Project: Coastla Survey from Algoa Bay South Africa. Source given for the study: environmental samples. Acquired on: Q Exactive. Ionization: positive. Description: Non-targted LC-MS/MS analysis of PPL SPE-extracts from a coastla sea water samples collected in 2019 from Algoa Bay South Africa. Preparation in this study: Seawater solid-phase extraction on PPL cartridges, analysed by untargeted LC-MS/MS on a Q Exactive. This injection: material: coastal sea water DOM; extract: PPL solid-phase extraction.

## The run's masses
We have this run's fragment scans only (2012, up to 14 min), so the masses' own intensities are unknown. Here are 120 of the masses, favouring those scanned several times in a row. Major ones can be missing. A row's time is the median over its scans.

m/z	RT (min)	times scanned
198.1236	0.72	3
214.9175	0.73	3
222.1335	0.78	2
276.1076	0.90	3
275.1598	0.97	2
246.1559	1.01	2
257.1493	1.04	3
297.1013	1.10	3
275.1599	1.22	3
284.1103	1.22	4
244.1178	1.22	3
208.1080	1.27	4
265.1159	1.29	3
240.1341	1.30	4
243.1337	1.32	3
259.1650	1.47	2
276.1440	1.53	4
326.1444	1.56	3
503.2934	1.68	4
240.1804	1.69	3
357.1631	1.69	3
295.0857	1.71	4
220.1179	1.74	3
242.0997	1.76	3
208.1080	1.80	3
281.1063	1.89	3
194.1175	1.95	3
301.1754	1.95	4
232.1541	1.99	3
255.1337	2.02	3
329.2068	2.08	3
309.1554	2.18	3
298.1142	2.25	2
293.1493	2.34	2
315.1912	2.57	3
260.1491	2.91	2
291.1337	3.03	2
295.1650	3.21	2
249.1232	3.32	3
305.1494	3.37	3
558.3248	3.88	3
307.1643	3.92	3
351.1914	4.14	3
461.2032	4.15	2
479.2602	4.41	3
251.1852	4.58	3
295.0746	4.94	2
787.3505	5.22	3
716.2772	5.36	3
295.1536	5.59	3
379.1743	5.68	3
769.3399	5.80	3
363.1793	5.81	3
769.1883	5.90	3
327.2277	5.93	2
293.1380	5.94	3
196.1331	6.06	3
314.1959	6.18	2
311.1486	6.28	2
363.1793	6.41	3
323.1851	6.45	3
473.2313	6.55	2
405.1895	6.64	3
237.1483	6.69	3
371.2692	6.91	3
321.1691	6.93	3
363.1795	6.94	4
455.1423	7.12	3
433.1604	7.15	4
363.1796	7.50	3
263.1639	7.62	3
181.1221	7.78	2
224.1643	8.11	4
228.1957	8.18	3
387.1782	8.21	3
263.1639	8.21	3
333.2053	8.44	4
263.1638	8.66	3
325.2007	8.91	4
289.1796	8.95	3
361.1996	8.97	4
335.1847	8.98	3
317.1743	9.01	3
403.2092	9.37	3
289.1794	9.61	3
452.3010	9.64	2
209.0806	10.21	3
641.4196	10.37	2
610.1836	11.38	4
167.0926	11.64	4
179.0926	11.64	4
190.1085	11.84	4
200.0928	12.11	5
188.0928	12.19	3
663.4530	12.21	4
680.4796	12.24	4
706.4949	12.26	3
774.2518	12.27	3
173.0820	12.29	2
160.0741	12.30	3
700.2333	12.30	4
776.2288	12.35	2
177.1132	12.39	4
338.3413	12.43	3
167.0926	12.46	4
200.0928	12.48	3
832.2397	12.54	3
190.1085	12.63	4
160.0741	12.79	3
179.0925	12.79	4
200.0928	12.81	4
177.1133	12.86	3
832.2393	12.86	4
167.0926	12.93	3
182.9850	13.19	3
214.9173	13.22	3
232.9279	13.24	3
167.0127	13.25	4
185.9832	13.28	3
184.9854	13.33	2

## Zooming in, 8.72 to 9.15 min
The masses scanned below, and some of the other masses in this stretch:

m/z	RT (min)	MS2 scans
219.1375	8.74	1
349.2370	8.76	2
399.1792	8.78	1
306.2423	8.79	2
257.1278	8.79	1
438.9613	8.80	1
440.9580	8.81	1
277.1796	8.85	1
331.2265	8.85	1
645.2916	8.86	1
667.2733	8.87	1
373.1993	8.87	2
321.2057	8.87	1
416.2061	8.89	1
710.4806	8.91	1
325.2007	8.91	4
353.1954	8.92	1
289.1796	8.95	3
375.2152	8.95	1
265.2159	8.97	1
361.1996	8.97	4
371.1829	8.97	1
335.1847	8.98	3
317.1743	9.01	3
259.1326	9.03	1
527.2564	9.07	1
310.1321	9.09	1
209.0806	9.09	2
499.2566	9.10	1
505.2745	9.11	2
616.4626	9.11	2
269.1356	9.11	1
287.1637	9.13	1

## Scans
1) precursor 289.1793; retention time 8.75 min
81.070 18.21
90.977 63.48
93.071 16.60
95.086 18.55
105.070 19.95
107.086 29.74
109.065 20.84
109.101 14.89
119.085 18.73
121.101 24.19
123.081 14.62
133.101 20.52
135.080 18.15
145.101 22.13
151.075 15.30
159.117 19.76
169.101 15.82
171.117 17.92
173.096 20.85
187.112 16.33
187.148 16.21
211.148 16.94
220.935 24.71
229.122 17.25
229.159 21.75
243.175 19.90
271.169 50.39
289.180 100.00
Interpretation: Composition C18H25O3+; not identified further.
Peaks:
  289.180: precursor
  271.169: C18H23O2+ loss of H2O
  243.175: C17H23O+ loss of CH2O2
  229.159: C16H21O+ loss of C2H4O2
  229.122: C15H17O2+ loss of C3H8O
  211.148: C16H19+ loss of C2H6O3
  187.148: C14H19+ loss of C4H6O3
  187.112: C13H15O+ loss of C5H10O2
  173.096: C12H13O+ loss of C6H12O2
  171.117: C13H15+ loss of C5H10O3
  169.101: C13H13+ loss of C5H12O3
  159.117: C12H15+ loss of C6H10O3
  151.075: C9H11O2+ loss of C9H14O
  145.101: C11H13+ loss of C7H12O3
  135.080: C9H11O+ loss of C9H14O2
  133.101: C10H13+ loss of C8H12O3
  123.081: C8H11O+ loss of C10H14O2
  121.101: C9H13+ loss of C9H12O3
  119.085: C9H11+ loss of C9H14O3
  109.101: C8H13+ loss of C10H12O3
  109.065: C7H9O+ loss of C11H16O2
  107.086: C8H11+ loss of C10H14O3
  105.070: C8H9+ loss of C10H16O3
  95.086: C7H11+ loss of C11H14O3
  93.071: C7H9+ loss of C11H16O3
  81.070: C6H9+

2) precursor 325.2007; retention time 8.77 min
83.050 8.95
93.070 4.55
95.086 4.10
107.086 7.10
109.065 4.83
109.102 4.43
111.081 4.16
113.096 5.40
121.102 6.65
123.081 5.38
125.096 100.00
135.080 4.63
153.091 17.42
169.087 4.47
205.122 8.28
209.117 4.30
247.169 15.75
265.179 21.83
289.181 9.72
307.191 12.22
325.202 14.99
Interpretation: Composition C18H29O5+; not identified further.
Peaks:
  325.202: precursor
  307.191: C18H27O4+ loss of H2O
  289.181: C18H25O3+ loss of 2 H2O
  247.169: C16H23O2+ loss of C2H6O3
  205.122: C13H17O2+ loss of C5H12O3
  169.087: C9H13O3+ loss of C9H16O2
  153.091: C9H13O2+ loss of C9H16O3
  135.080: C9H11O+ loss of C9H18O4
  125.096: C8H13O+
  123.081: C8H11O+
  121.102: C9H13+
  113.096: C7H13O+
  111.081: C7H11O+
  109.102: C8H13+
  109.065: C7H9O+
  107.086: C8H11+
  95.086: C7H11+
  93.070: C7H9+
  83.050: C5H7O+

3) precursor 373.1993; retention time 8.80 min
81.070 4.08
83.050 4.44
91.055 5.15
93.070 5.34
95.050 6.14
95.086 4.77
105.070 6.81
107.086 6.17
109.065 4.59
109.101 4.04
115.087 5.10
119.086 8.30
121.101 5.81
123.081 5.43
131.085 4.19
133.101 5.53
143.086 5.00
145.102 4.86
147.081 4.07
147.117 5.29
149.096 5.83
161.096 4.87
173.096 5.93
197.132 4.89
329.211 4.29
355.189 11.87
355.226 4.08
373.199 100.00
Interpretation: Losses from the precursor: H2O to 355.189, CO2 to 329.211. Low-mass fragments fit 149.096 C10H13O+, 147.117 C11H15+, 145.102 C11H13+, 143.086 C11H11+, 133.101 C10H13+, 131.085 C10H11+, 123.081 C8H11O+, 121.101 C9H13+, 119.086 C9H11+, 115.087 C5H11N2O+, 109.101 C8H13+, 109.065 C7H9O+, 107.086 C8H11+, 105.070 C8H9+, 95.086 C7H11+, 95.050 C6H7O+, 93.070 C7H9+, 91.055 C7H7+, 83.050 C5H7O+, 81.070 C6H9+.

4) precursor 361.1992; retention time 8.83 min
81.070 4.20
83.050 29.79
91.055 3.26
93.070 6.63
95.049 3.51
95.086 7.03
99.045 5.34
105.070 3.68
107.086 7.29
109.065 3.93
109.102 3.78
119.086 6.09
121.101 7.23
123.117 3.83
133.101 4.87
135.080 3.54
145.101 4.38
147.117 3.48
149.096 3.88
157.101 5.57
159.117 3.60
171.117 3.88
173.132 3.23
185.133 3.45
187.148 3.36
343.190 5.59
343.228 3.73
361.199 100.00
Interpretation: Tentative composition C19H30NaO5+. Another ion of the same compound would help confirm this.
Peaks:
  361.199: precursor
  187.148: C14H19+ loss of C5H11NaO5
  185.133: C14H17+
  173.132: C13H17+ loss of C6H13NaO5
  171.117: C13H15+
  159.117: C12H15+
  157.101: C12H13+
  149.096: C10H13O+
  147.117: C11H15+
  145.101: C11H13+
  135.080: C9H11O+
  133.101: C10H13+
  123.117: C9H15+
  121.101: C9H13+
  119.086: C9H11+
  109.102: C8H13+
  109.065: C7H9O+
  107.086: C8H11+
  105.070: C8H9+
  99.045: C5H7O2+
  95.086: C7H11+
  95.049: C6H7O+
  93.070: C7H9+
  91.055: C7H7+
  83.050: C5H7O+
  81.070: C6H9+

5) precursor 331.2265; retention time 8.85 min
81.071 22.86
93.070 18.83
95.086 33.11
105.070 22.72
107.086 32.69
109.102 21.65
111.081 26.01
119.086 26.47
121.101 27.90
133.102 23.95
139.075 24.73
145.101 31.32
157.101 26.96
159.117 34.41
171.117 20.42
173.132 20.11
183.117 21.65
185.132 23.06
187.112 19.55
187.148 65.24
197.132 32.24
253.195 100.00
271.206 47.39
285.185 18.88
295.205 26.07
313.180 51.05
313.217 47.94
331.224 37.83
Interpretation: Composition C21H31O3+; not identified further.
Peaks:
  331.224: precursor
  313.217: C21H29O2+ loss of H2O
  295.205: C21H27O+ loss of 2 H2O
  285.185: C19H25O2+ loss of C2H6O
  271.206: C19H27O+ loss of C2H4O2
  253.195: C19H25+ loss of C2H6O3
  197.132: C15H17+ loss of C6H14O3
  187.148: C14H19+ loss of C7H12O3
  187.112: C13H15O+ loss of C8H16O2
  183.117: C14H15+ loss of C7H16O3
  173.132: C13H17+ loss of C8H14O3
  171.117: C13H15+ loss of C8H16O3
  159.117: C12H15+ loss of C9H16O3
  157.101: C12H13+ loss of C9H18O3
  145.101: C11H13+ loss of C10H18O3
  139.075: C8H11O2+ loss of C13H20O
  133.102: C10H13+ loss of C11H18O3
  121.101: C9H13+
  119.086: C9H11+
  111.081: C7H11O+
  109.102: C8H13+
  107.086: C8H11+
  105.070: C8H9+
  95.086: C7H11+
  93.070: C7H9+
  81.071: C6H9+

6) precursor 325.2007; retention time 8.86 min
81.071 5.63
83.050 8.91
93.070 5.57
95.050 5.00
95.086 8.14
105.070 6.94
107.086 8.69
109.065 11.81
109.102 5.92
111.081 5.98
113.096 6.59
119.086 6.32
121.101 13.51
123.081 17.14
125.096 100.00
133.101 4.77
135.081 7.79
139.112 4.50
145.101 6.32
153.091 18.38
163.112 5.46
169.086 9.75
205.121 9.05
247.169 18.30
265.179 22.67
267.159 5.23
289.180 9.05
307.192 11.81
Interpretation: Composition C18H29O5+; not identified further.
Peaks:
  289.180: C18H25O3+ loss of 2 H2O
  267.159: C15H23O4+ loss of C3H6O
  169.086: C9H13O3+ loss of C9H16O2
  163.112: C11H15O+ loss of C7H14O4
  153.091: C9H13O2+ loss of C9H16O3
  145.101: C11H13+ loss of C7H16O5
  139.112: C9H15O+ loss of C9H14O4
  135.081: C9H11O+ loss of C9H18O4
  133.101: C10H13+ loss of C8H16O5
  125.096: C8H13O+
  123.081: C8H11O+
  121.101: C9H13+
  119.086: C9H11+
  113.096: C7H13O+
  111.081: C7H11O+
  109.102: C8H13+
  109.065: C7H9O+
  107.086: C8H11+
  105.070: C8H9+
  95.086: C7H11+
  95.050: C6H7O+
  93.070: C7H9+
  83.050: C5H7O+
  81.071: C6H9+

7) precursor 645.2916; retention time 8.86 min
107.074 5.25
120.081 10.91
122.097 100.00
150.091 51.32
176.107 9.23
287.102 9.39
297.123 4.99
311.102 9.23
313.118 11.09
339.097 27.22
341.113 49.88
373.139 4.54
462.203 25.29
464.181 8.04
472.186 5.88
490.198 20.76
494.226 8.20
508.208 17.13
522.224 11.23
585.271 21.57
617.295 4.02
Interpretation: Tentative composition C35H41N4O8+.
Peaks:
  585.271: C33H37N4O6+ loss of C2H4O2
  522.224: C28H32N3O7+ loss of C7H9NO
  508.208: C27H30N3O7+ loss of C8H11NO
  490.198: C27H28N3O6+ loss of C8H13NO2
  464.181: C25H26N3O6+ loss of C10H15NO2
  462.203: C26H28N3O5+ loss of C9H13NO3
  373.139: C19H21N2O6+
  341.113: C18H17N2O5+
  339.097: C18H15N2O5+
  313.118: C17H17N2O4+
  297.123: C17H17N2O3+
  176.107: C11H14NO+
  150.091: C9H12NO+
  122.097: C8H12N+
  120.081: C8H10N+

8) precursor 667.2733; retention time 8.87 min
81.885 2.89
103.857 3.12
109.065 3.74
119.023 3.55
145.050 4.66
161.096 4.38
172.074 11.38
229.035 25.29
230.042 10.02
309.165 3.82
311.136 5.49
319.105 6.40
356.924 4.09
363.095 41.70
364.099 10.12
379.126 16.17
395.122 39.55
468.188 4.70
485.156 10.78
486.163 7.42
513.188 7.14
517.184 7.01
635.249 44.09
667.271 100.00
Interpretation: Losses from the precursor: CH4O to 635.249. Low-mass fragments fit 145.050 C6H9O4+, 109.065 C7H9O+.

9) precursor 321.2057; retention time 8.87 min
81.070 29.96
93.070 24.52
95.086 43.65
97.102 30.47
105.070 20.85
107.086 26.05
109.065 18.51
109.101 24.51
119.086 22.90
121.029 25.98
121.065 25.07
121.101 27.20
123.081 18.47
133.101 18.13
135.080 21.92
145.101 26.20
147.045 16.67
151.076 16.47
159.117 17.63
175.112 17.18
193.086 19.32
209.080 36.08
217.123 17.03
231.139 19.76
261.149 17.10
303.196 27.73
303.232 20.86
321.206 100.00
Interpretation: C19H29O4+; most likely C19H28O4 as [M+H]+. No structure assigned.
Peaks:
  321.206: precursor
  303.196: C19H27O3+ loss of H2O
  261.149: C16H21O3+ loss of C3H8O
  231.139: C15H19O2+ loss of C4H10O2
  217.123: C14H17O2+ loss of C5H12O2
  209.080: C11H13O4+ loss of C8H16
  193.086: C11H13O3+ loss of C8H16O
  175.112: C12H15O+ loss of C7H14O3
  159.117: C12H15+ loss of C7H14O4
  151.076: C9H11O2+ loss of C10H18O2
  147.045: C9H7O2+ loss of C10H22O2
  145.101: C11H13+ loss of C8H16O4
  135.080: C9H11O+ loss of C10H18O3
  133.101: C10H13+ loss of C9H16O4
  123.081: C8H11O+ loss of C11H18O3
  121.101: C9H13+
  121.065: C8H9O+
  121.029: C7H5O2+
  119.086: C9H11+
  109.101: C8H13+
  109.065: C7H9O+
  107.086: C8H11+
  105.070: C8H9+
  97.102: C7H13+
  95.086: C7H11+
  93.070: C7H9+
  81.070: C6H9+

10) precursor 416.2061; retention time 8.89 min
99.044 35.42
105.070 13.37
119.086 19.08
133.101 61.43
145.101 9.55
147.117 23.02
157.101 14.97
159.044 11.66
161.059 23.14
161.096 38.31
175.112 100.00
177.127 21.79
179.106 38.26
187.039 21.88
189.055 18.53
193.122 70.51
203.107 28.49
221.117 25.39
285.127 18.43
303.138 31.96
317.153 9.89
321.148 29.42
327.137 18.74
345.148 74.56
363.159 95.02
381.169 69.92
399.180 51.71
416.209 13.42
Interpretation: C23H30NO6+; most likely C23H26O6 as [M+NH4]+. No structure assigned.
Peaks:
  416.209: precursor
  363.159: C23H23O4+ loss of 2 H2O + NH3
  317.153: C22H21O2+
  303.138: C21H19O2+
  285.127: C21H17O+
  221.117: C13H17O3+ loss of C10H13NO3
  203.107: C13H15O2+
  193.122: C12H17O2+
  189.055: C11H9O3+
  187.039: C11H7O3+
  179.106: C11H15O2+
  177.127: C12H17O+
  175.112: C12H15O+
  161.096: C11H13O+
  161.059: C10H9O2+
  159.044: C10H7O2+
  157.101: C12H13+
  147.117: C11H15+
  145.101: C11H13+
  133.101: C10H13+
  119.086: C9H11+
  105.070: C8H9+
  99.044: C5H7O2+

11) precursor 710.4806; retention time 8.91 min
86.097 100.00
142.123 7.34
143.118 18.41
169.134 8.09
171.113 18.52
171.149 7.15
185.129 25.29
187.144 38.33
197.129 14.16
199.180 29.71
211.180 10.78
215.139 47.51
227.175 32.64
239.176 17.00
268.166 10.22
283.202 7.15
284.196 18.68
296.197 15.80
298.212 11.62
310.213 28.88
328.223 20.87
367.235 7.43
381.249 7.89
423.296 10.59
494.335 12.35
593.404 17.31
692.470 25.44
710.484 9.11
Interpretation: C35H64N7O8+; most likely C35H63N7O8 as [M+H]+. No structure assigned. Class: Carboxylic acids and derivatives.
Peaks:
  710.484: precursor
  692.470: C35H62N7O7+ loss of H2O
  494.335: C25H44N5O5+
  367.235: C18H31N4O4+
  310.213: C16H28N3O3+
  296.197: C15H26N3O3+
  284.196: C12H24N6O2+•
  283.202: C15H27N2O3+
  268.166: C13H22N3O3+
  239.176: C13H23N2O2+
  227.175: C12H23N2O2+
  215.139: C10H19N2O3+
  211.180: C12H23N2O+
  199.180: C11H23N2O+
  197.129: C10H17N2O2+
  187.144: C9H19N2O2+
  185.129: C9H17N2O2+
  171.149: C9H19N2O+
  171.113: C8H15N2O2+
  169.134: C9H17N2O+
  143.118: C7H15N2O+
  142.123: C8H16NO+
  86.097: C5H12N+

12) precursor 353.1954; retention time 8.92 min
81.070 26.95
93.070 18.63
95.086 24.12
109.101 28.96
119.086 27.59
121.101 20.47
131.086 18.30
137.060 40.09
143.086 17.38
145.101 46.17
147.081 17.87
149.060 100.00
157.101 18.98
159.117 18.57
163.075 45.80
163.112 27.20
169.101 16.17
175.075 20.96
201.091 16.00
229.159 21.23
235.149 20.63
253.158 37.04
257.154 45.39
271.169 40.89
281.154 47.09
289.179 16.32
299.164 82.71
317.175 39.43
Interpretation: C19H29O6+; most likely C19H28O6 as [M+H]+. No structure assigned.
Peaks:
  317.175: C19H25O4+ loss of 2 H2O
  299.164: C19H23O3+ loss of 3 H2O
  281.154: C19H21O2+
  271.169: C18H23O2+
  257.154: C17H21O2+
  235.149: C18H19+
  229.159: C16H21O+ loss of C3H8O5
  175.075: C11H11O2+ loss of C8H18O4
  169.101: C13H13+
  163.112: C11H15O+ loss of C8H14O5
  163.075: C10H11O2+ loss of C9H18O4
  159.117: C12H15+ loss of C7H14O6
  157.101: C12H13+ loss of C7H16O6
  149.060: C9H9O2+
  147.081: C10H11O+
  145.101: C11H13+
  143.086: C11H11+
  137.060: C8H9O2+
  131.086: C10H11+
  121.101: C9H13+
  119.086: C9H11+
  109.101: C8H13+
  95.086: C7H11+
  93.070: C7H9+
  81.070: C6H9+

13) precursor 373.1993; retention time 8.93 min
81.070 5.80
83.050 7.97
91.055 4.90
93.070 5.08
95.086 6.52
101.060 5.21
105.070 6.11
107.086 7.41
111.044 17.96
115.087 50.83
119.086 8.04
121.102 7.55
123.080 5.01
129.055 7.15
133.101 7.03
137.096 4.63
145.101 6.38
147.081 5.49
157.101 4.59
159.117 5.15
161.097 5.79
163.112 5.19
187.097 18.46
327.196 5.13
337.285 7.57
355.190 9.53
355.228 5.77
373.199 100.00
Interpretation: Tentative composition C20H30NaO5+. A better scan would help confirm this.
Peaks:
  373.199: precursor
  355.190: C20H28NaO4+ loss of H2O
  187.097: C9H15O4+ loss of C11H15NaO
  163.112: C11H15O+
  161.097: C11H13O+
  159.117: C12H15+
  157.101: C12H13+
  147.081: C10H11O+
  145.101: C11H13+
  137.096: C9H13O+
  133.101: C10H13+
  129.055: C6H9O3+
  123.080: C8H11O+
  121.102: C9H13+
  119.086: C9H11+
  111.044: C6H7O2+
  107.086: C8H11+
  105.070: C8H9+
  101.060: C5H9O2+
  95.086: C7H11+
  93.070: C7H9+
  91.055: C7H7+
  83.050: C5H7O+
  81.070: C6H9+

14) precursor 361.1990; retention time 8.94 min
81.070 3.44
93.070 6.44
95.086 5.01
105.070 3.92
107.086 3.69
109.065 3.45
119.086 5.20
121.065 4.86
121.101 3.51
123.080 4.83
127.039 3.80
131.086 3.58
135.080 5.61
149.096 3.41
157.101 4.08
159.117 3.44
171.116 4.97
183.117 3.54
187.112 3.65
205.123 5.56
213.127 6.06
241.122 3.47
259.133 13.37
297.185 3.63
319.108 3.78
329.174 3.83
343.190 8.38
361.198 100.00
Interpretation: Losses from the precursor: H2O to 343.190, CH4O to 329.174, CH2O2 + H2O to 297.185. Low-mass fragments fit 159.117 C12H15+, 157.101 C12H13+, 149.096 C10H13O+, 135.080 C9H11O+, 131.086 C10H11+, 127.039 C6H7O3+, 123.080 C8H11O+, 121.101 C9H13+, 121.065 C8H9O+, 119.086 C9H11+, 109.065 C7H9O+, 107.086 C8H11+, 105.070 C8H9+, 95.086 C7H11+, 93.070 C7H9+, 81.070 C6H9+.

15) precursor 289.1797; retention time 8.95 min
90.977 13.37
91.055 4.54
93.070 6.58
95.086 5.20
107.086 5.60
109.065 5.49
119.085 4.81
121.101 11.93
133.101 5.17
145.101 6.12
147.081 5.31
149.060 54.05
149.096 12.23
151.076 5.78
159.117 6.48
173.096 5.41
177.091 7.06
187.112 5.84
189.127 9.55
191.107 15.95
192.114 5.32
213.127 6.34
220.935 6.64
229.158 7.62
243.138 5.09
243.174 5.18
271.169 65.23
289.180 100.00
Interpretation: Composition C18H25O3+; not identified further.
Peaks:
  289.180: precursor
  271.169: C18H23O2+ loss of H2O
  243.174: C17H23O+ loss of CH2O2
  243.138: C16H19O2+ loss of C2H6O
  191.107: C12H15O2+ loss of C6H10O
  189.127: C13H17O+ loss of C5H8O2
  187.112: C13H15O+ loss of C5H10O2
  177.091: C11H13O2+ loss of C7H12O
  173.096: C12H13O+ loss of C6H12O2
  159.117: C12H15+ loss of C6H10O3
  151.076: C9H11O2+ loss of C9H14O
  149.096: C10H13O+ loss of C8H12O2
  149.060: C9H9O2+ loss of C9H16O
  147.081: C10H11O+ loss of C8H14O2
  145.101: C11H13+ loss of C7H12O3
  133.101: C10H13+ loss of C8H12O3
  121.101: C9H13+ loss of C9H12O3
  119.085: C9H11+ loss of C9H14O3
  109.065: C7H9O+ loss of C11H16O2
  107.086: C8H11+ loss of C10H14O3
  95.086: C7H11+ loss of C11H14O3
  93.070: C7H9+ loss of C11H16O3
  91.055: C7H7+ loss of C11H18O3

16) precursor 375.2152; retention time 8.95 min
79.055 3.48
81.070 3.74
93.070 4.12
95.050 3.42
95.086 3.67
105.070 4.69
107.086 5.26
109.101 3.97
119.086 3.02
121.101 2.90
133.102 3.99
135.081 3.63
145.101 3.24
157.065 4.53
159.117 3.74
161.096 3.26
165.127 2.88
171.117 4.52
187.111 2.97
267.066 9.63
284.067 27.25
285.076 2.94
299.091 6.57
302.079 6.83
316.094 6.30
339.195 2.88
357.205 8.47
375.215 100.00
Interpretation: Tentative composition C20H32NaO5+. Another ion of the same compound would help confirm this.
Peaks:
  375.215: precursor
  357.205: C20H30NaO4+ loss of H2O
  187.111: C13H15O+
  171.117: C13H15+
  165.127: C11H17O+
  161.096: C11H13O+
  159.117: C12H15+
  157.065: C11H9O+
  145.101: C11H13+
  135.081: C9H11O+
  133.102: C10H13+
  121.101: C9H13+
  119.086: C9H11+
  109.101: C8H13+
  107.086: C8H11+
  105.070: C8H9+
  95.086: C7H11+
  95.050: C6H7O+
  93.070: C7H9+
  81.070: C6H9+
  79.055: C6H7+

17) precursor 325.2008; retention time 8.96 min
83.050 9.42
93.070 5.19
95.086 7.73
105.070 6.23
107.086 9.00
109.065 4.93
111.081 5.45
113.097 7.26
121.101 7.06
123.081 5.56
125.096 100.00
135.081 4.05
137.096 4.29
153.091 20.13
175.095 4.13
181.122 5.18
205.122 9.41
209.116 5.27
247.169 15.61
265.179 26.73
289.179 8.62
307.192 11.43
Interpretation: Composition C18H29O5+; not identified further.
Peaks:
  307.192: C18H27O4+ loss of H2O
  247.169: C16H23O2+ loss of C2H6O3
  205.122: C13H17O2+ loss of C5H12O3
  181.122: C11H17O2+ loss of C7H12O3
  153.091: C9H13O2+ loss of C9H16O3
  137.096: C9H13O+ loss of C9H16O4
  135.081: C9H11O+ loss of C9H18O4
  125.096: C8H13O+
  123.081: C8H11O+
  121.101: C9H13+
  113.097: C7H13O+
  111.081: C7H11O+
  109.065: C7H9O+
  107.086: C8H11+
  105.070: C8H9+
  95.086: C7H11+
  93.070: C7H9+
  83.050: C5H7O+

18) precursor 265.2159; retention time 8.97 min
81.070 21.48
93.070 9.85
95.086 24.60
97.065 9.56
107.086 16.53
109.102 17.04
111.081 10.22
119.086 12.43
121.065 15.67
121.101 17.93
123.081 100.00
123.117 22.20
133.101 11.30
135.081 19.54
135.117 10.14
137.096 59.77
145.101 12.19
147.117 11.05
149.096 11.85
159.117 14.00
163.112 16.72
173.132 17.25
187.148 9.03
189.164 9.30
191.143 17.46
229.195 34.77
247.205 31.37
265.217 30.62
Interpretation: Composition C17H29O2+; not identified further.
Peaks:
  265.217: precursor
  247.205: C17H27O+ loss of H2O
  229.195: C17H25+ loss of 2 H2O
  191.143: C13H19O+ loss of C4H10O
  189.164: C14H21+ loss of C3H8O2
  187.148: C14H19+
  163.112: C11H15O+ loss of C6H14O
  149.096: C10H13O+ loss of C7H16O
  147.117: C11H15+ loss of C6H14O2
  145.101: C11H13+
  137.096: C9H13O+ loss of C8H16O
  135.117: C10H15+ loss of C7H14O2
  135.081: C9H11O+ loss of C8H18O
  133.101: C10H13+ loss of C7H16O2
  123.117: C9H15+ loss of C8H14O2
  123.081: C8H11O+ loss of C9H18O
  121.101: C9H13+ loss of C8H16O2
  121.065: C8H9O+ loss of C9H20O
  119.086: C9H11+ loss of C8H18O2
  111.081: C7H11O+ loss of C10H18O
  109.102: C8H13+ loss of C9H16O2
  107.086: C8H11+ loss of C9H18O2
  97.065: C6H9O+ loss of C11H20O
  95.086: C7H11+ loss of C10H18O2
  93.070: C7H9+ loss of C10H20O2
  81.070: C6H9+ loss of C11H20O2

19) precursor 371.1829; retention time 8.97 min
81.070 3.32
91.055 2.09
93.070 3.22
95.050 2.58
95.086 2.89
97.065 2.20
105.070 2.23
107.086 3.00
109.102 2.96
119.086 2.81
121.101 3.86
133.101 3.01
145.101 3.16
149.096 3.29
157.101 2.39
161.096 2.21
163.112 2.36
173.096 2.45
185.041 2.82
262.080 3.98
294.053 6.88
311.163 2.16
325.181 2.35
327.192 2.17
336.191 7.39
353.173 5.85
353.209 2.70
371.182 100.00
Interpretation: Tentative composition C20H28NaO5+.
Peaks:
  371.182: precursor
  353.173: C20H26NaO4+ loss of H2O
  311.163: C18H24NaO3+ loss of C2H4O2
  185.041: C6H10NaO5+ loss of C14H18
  173.096: C12H13O+ loss of C8H15NaO4
  163.112: C11H15O+
  161.096: C11H13O+
  157.101: C12H13+
  149.096: C10H13O+
  145.101: C11H13+
  133.101: C10H13+
  121.101: C9H13+
  119.086: C9H11+
  109.102: C8H13+
  107.086: C8H11+
  105.070: C8H9+
  97.065: C6H9O+
  95.086: C7H11+
  95.050: C6H7O+
  93.070: C7H9+
  91.055: C7H7+
  81.070: C6H9+

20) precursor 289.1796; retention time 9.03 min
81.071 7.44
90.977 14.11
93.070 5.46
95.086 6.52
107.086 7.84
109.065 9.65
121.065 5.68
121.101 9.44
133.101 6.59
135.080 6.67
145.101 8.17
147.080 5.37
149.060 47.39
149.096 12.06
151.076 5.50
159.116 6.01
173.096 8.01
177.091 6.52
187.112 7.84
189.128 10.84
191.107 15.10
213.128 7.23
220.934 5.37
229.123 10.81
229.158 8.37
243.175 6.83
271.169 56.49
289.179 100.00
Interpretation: Composition C18H25O3+; not identified further.
Peaks:
  289.179: precursor
  271.169: C18H23O2+ loss of H2O
  243.175: C17H23O+ loss of CH2O2
  229.123: C15H17O2+ loss of C3H8O
  213.128: C15H17O+ loss of C3H8O2
  191.107: C12H15O2+ loss of C6H10O
  189.128: C13H17O+ loss of C5H8O2
  187.112: C13H15O+ loss of C5H10O2
  177.091: C11H13O2+ loss of C7H12O
  173.096: C12H13O+ loss of C6H12O2
  159.116: C12H15+ loss of C6H10O3
  151.076: C9H11O2+ loss of C9H14O
  149.096: C10H13O+ loss of C8H12O2
  149.060: C9H9O2+ loss of C9H16O
  147.080: C10H11O+ loss of C8H14O2
  145.101: C11H13+ loss of C7H12O3
  135.080: C9H11O+ loss of C9H14O2
  133.101: C10H13+ loss of C8H12O3
  121.101: C9H13+ loss of C9H12O3
  121.065: C8H9O+ loss of C10H16O2
  109.065: C7H9O+ loss of C11H16O2
  107.086: C8H11+ loss of C10H14O3
  95.086: C7H11+ loss of C11H14O3
  93.070: C7H9+ loss of C11H16O3
  81.071: C6H9+

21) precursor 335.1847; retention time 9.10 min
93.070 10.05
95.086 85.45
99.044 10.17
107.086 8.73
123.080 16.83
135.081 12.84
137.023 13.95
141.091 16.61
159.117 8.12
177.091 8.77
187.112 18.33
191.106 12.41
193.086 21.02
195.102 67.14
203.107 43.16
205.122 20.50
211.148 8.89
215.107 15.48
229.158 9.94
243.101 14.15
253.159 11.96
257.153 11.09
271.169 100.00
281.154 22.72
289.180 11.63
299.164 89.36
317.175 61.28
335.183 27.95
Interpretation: Composition C19H27O5+; not identified further.
Peaks:
  335.183: precursor
  317.175: C19H25O4+ loss of H2O
  299.164: C19H23O3+ loss of 2 H2O
  289.180: C18H25O3+ loss of CH2O2
  281.154: C19H21O2+ loss of 3 H2O
  271.169: C18H23O2+ loss of CH2O2 + H2O
  257.153: C17H21O2+ loss of C2H6O3
  253.159: C18H21O+
  229.158: C16H21O+ loss of C3H6O4
  215.107: C14H15O2+ loss of C5H12O3
  211.148: C16H19+ loss of C3H8O5
  205.122: C13H17O2+ loss of C6H10O3
  203.107: C13H15O2+ loss of C6H12O3
  195.102: C11H15O3+ loss of C8H12O2
  193.086: C11H13O3+ loss of C8H14O2
  191.106: C12H15O2+ loss of C7H12O3
  187.112: C13H15O+ loss of C6H12O4
  177.091: C11H13O2+ loss of C8H14O3
  159.117: C12H15+ loss of C7H12O5
  141.091: C8H13O2+ loss of C11H14O3
  137.023: C7H5O3+ loss of C12H22O2
  135.081: C9H11O+
  123.080: C8H11O+
  107.086: C8H11+
  99.044: C5H7O2+
  95.086: C7H11+
  93.070: C7H9+

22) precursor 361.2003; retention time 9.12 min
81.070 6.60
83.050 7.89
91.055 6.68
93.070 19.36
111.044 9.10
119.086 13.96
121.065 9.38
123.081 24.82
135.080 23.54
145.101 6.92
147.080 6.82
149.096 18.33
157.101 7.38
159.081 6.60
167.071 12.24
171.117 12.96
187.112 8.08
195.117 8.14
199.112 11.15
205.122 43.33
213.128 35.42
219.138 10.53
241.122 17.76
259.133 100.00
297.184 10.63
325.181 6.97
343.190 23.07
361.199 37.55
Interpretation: Tentative composition C21H29O5+.
Peaks:
  361.199: precursor
  325.181: C21H25O3+ loss of 2 H2O
  259.133: C16H19O3+ loss of C5H10O2
  241.122: C16H17O2+ loss of C5H12O3
  219.138: C14H19O2+ loss of C7H10O3
  213.128: C15H17O+ loss of C6H12O4
  205.122: C13H17O2+ loss of C8H12O3
  199.112: C14H15O+ loss of C7H14O4
  195.117: C15H15+ loss of C6H14O5
  187.112: C13H15O+ loss of C8H14O4
  171.117: C13H15+ loss of C8H14O5
  167.071: C9H11O3+ loss of C12H18O2
  159.081: C11H11O+
  157.101: C12H13+
  149.096: C10H13O+
  147.080: C10H11O+
  145.101: C11H13+
  135.080: C9H11O+
  123.081: C8H11O+
  121.065: C8H9O+
  119.086: C9H11+
  111.044: C6H7O2+
  93.070: C7H9+
  91.055: C7H7+
  83.050: C5H7O+
  81.070: C6H9+

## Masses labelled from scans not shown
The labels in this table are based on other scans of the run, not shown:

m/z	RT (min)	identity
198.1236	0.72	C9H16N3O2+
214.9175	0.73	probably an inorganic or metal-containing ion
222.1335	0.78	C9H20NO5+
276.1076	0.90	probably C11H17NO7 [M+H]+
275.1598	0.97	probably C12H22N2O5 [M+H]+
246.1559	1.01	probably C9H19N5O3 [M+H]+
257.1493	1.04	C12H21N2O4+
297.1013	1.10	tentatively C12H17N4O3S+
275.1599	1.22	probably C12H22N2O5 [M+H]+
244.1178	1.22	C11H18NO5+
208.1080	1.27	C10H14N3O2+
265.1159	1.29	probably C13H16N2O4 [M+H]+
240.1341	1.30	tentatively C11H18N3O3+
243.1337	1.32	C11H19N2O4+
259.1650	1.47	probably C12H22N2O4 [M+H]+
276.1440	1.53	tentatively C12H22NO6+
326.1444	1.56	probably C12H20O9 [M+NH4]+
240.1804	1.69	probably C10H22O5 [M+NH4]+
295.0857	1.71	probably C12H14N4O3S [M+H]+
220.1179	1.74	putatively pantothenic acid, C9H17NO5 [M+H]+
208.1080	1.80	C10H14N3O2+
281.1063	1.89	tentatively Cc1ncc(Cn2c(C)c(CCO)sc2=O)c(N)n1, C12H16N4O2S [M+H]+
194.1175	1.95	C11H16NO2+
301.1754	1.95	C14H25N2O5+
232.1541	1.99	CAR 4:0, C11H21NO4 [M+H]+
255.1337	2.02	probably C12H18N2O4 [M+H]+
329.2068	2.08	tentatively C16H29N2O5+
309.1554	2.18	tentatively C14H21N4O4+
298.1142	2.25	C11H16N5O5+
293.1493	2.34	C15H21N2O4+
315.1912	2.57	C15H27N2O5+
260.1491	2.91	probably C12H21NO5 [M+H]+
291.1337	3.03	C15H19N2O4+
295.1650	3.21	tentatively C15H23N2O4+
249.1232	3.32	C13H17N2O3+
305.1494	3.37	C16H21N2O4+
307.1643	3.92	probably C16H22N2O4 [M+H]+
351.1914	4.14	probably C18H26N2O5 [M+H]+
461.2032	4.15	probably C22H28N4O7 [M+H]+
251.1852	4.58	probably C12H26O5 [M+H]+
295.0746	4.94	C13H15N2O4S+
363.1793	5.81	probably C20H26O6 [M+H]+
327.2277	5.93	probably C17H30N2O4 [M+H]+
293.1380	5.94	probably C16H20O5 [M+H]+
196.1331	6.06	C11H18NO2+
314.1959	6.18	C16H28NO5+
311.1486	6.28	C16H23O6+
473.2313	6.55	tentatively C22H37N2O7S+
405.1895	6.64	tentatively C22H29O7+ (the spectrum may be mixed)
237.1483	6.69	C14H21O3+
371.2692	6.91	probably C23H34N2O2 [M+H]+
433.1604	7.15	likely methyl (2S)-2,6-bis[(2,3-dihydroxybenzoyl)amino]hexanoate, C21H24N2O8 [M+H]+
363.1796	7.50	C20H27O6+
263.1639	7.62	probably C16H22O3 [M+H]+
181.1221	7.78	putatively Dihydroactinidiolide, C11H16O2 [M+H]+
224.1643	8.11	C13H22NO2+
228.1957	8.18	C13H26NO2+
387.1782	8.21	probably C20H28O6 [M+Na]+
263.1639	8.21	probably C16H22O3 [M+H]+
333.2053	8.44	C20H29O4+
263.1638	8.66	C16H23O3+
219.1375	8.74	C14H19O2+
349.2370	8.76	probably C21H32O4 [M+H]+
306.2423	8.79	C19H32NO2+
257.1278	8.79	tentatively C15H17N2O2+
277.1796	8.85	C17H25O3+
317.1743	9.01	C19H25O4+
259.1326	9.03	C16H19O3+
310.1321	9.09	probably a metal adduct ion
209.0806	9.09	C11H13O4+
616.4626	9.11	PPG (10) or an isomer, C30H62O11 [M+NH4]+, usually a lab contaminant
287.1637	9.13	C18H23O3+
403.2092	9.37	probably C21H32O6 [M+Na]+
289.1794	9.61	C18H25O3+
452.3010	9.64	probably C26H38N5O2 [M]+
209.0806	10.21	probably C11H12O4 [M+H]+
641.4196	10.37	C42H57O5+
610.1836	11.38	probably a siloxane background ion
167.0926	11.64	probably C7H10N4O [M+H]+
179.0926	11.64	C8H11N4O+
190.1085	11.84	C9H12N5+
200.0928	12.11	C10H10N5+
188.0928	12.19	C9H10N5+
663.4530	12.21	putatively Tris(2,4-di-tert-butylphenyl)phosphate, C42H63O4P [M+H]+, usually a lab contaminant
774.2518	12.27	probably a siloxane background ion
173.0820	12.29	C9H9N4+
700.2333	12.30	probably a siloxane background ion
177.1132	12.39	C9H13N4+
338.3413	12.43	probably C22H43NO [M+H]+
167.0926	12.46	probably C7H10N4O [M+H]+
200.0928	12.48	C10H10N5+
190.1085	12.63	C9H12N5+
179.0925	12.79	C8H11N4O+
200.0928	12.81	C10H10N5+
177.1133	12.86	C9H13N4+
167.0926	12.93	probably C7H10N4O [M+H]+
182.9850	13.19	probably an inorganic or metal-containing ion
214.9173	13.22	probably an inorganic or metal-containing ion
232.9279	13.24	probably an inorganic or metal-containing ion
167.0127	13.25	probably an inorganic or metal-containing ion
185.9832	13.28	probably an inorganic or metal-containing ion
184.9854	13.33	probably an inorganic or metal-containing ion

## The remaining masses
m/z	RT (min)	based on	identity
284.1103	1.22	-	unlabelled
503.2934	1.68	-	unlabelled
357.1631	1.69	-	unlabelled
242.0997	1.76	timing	probably [M+Na]+ of the molecule that gives 220.1179 (putatively pantothenic acid)
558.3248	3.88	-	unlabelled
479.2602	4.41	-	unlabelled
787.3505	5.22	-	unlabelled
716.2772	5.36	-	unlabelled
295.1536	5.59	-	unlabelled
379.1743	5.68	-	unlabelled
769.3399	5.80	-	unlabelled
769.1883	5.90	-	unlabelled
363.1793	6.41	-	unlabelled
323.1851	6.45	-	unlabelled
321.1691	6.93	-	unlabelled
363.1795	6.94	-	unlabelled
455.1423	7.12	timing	probably [M+Na]+ of the molecule that gives 433.1604 (C21H24N2O8)
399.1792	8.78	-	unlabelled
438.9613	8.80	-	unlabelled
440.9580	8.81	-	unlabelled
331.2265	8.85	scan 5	C21H31O3+
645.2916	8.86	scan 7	tentatively C35H41N4O8+
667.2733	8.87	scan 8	unlabelled
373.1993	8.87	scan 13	tentatively C20H30NaO5+
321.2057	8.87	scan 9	probably C19H28O4 [M+H]+
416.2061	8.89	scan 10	probably C23H26O6 [M+NH4]+
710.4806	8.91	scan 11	probably C35H63N7O8 [M+H]+
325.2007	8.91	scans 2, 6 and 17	C18H29O5+
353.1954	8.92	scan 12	probably C19H28O6 [M+H]+
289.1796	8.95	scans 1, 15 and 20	C18H25O3+
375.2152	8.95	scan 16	tentatively C20H32NaO5+
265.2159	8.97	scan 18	C17H29O2+
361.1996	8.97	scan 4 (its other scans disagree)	tentatively C19H30NaO5+
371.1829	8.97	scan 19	tentatively C20H28NaO5+
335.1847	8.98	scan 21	C19H27O5+
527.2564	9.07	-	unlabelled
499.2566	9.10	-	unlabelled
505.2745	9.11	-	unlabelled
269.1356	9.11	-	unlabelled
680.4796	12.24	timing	probably [M+NH4]+ of the molecule that gives 663.4530 (putatively Tris(2,4-di-tert-butylphenyl)phosphate), usually a lab contaminant
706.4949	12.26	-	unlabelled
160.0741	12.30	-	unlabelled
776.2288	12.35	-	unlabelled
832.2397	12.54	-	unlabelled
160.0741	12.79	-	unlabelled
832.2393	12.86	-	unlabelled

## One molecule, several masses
- At 1.74 min, 2 masses probably come from one molecule, putatively pantothenic acid (C9H17NO5): 220.1179 [M+H]+ and 242.0997 [M+Na]+.
- At 7.15 min, 2 masses probably come from one molecule, likely methyl (2S)-2,6-bis[(2,3-dihydroxybenzoyl)amino]hexanoate (C21H24N2O8): 433.1604 [M+H]+ and 455.1423 [M+Na]+.
- At 12.21 min, 2 masses probably come from one molecule, putatively Tris(2,4-di-tert-butylphenyl)phosphate (C42H63O4P), usually a lab contaminant: 663.4530 [M+H]+ and 680.4796 [M+NH4]+.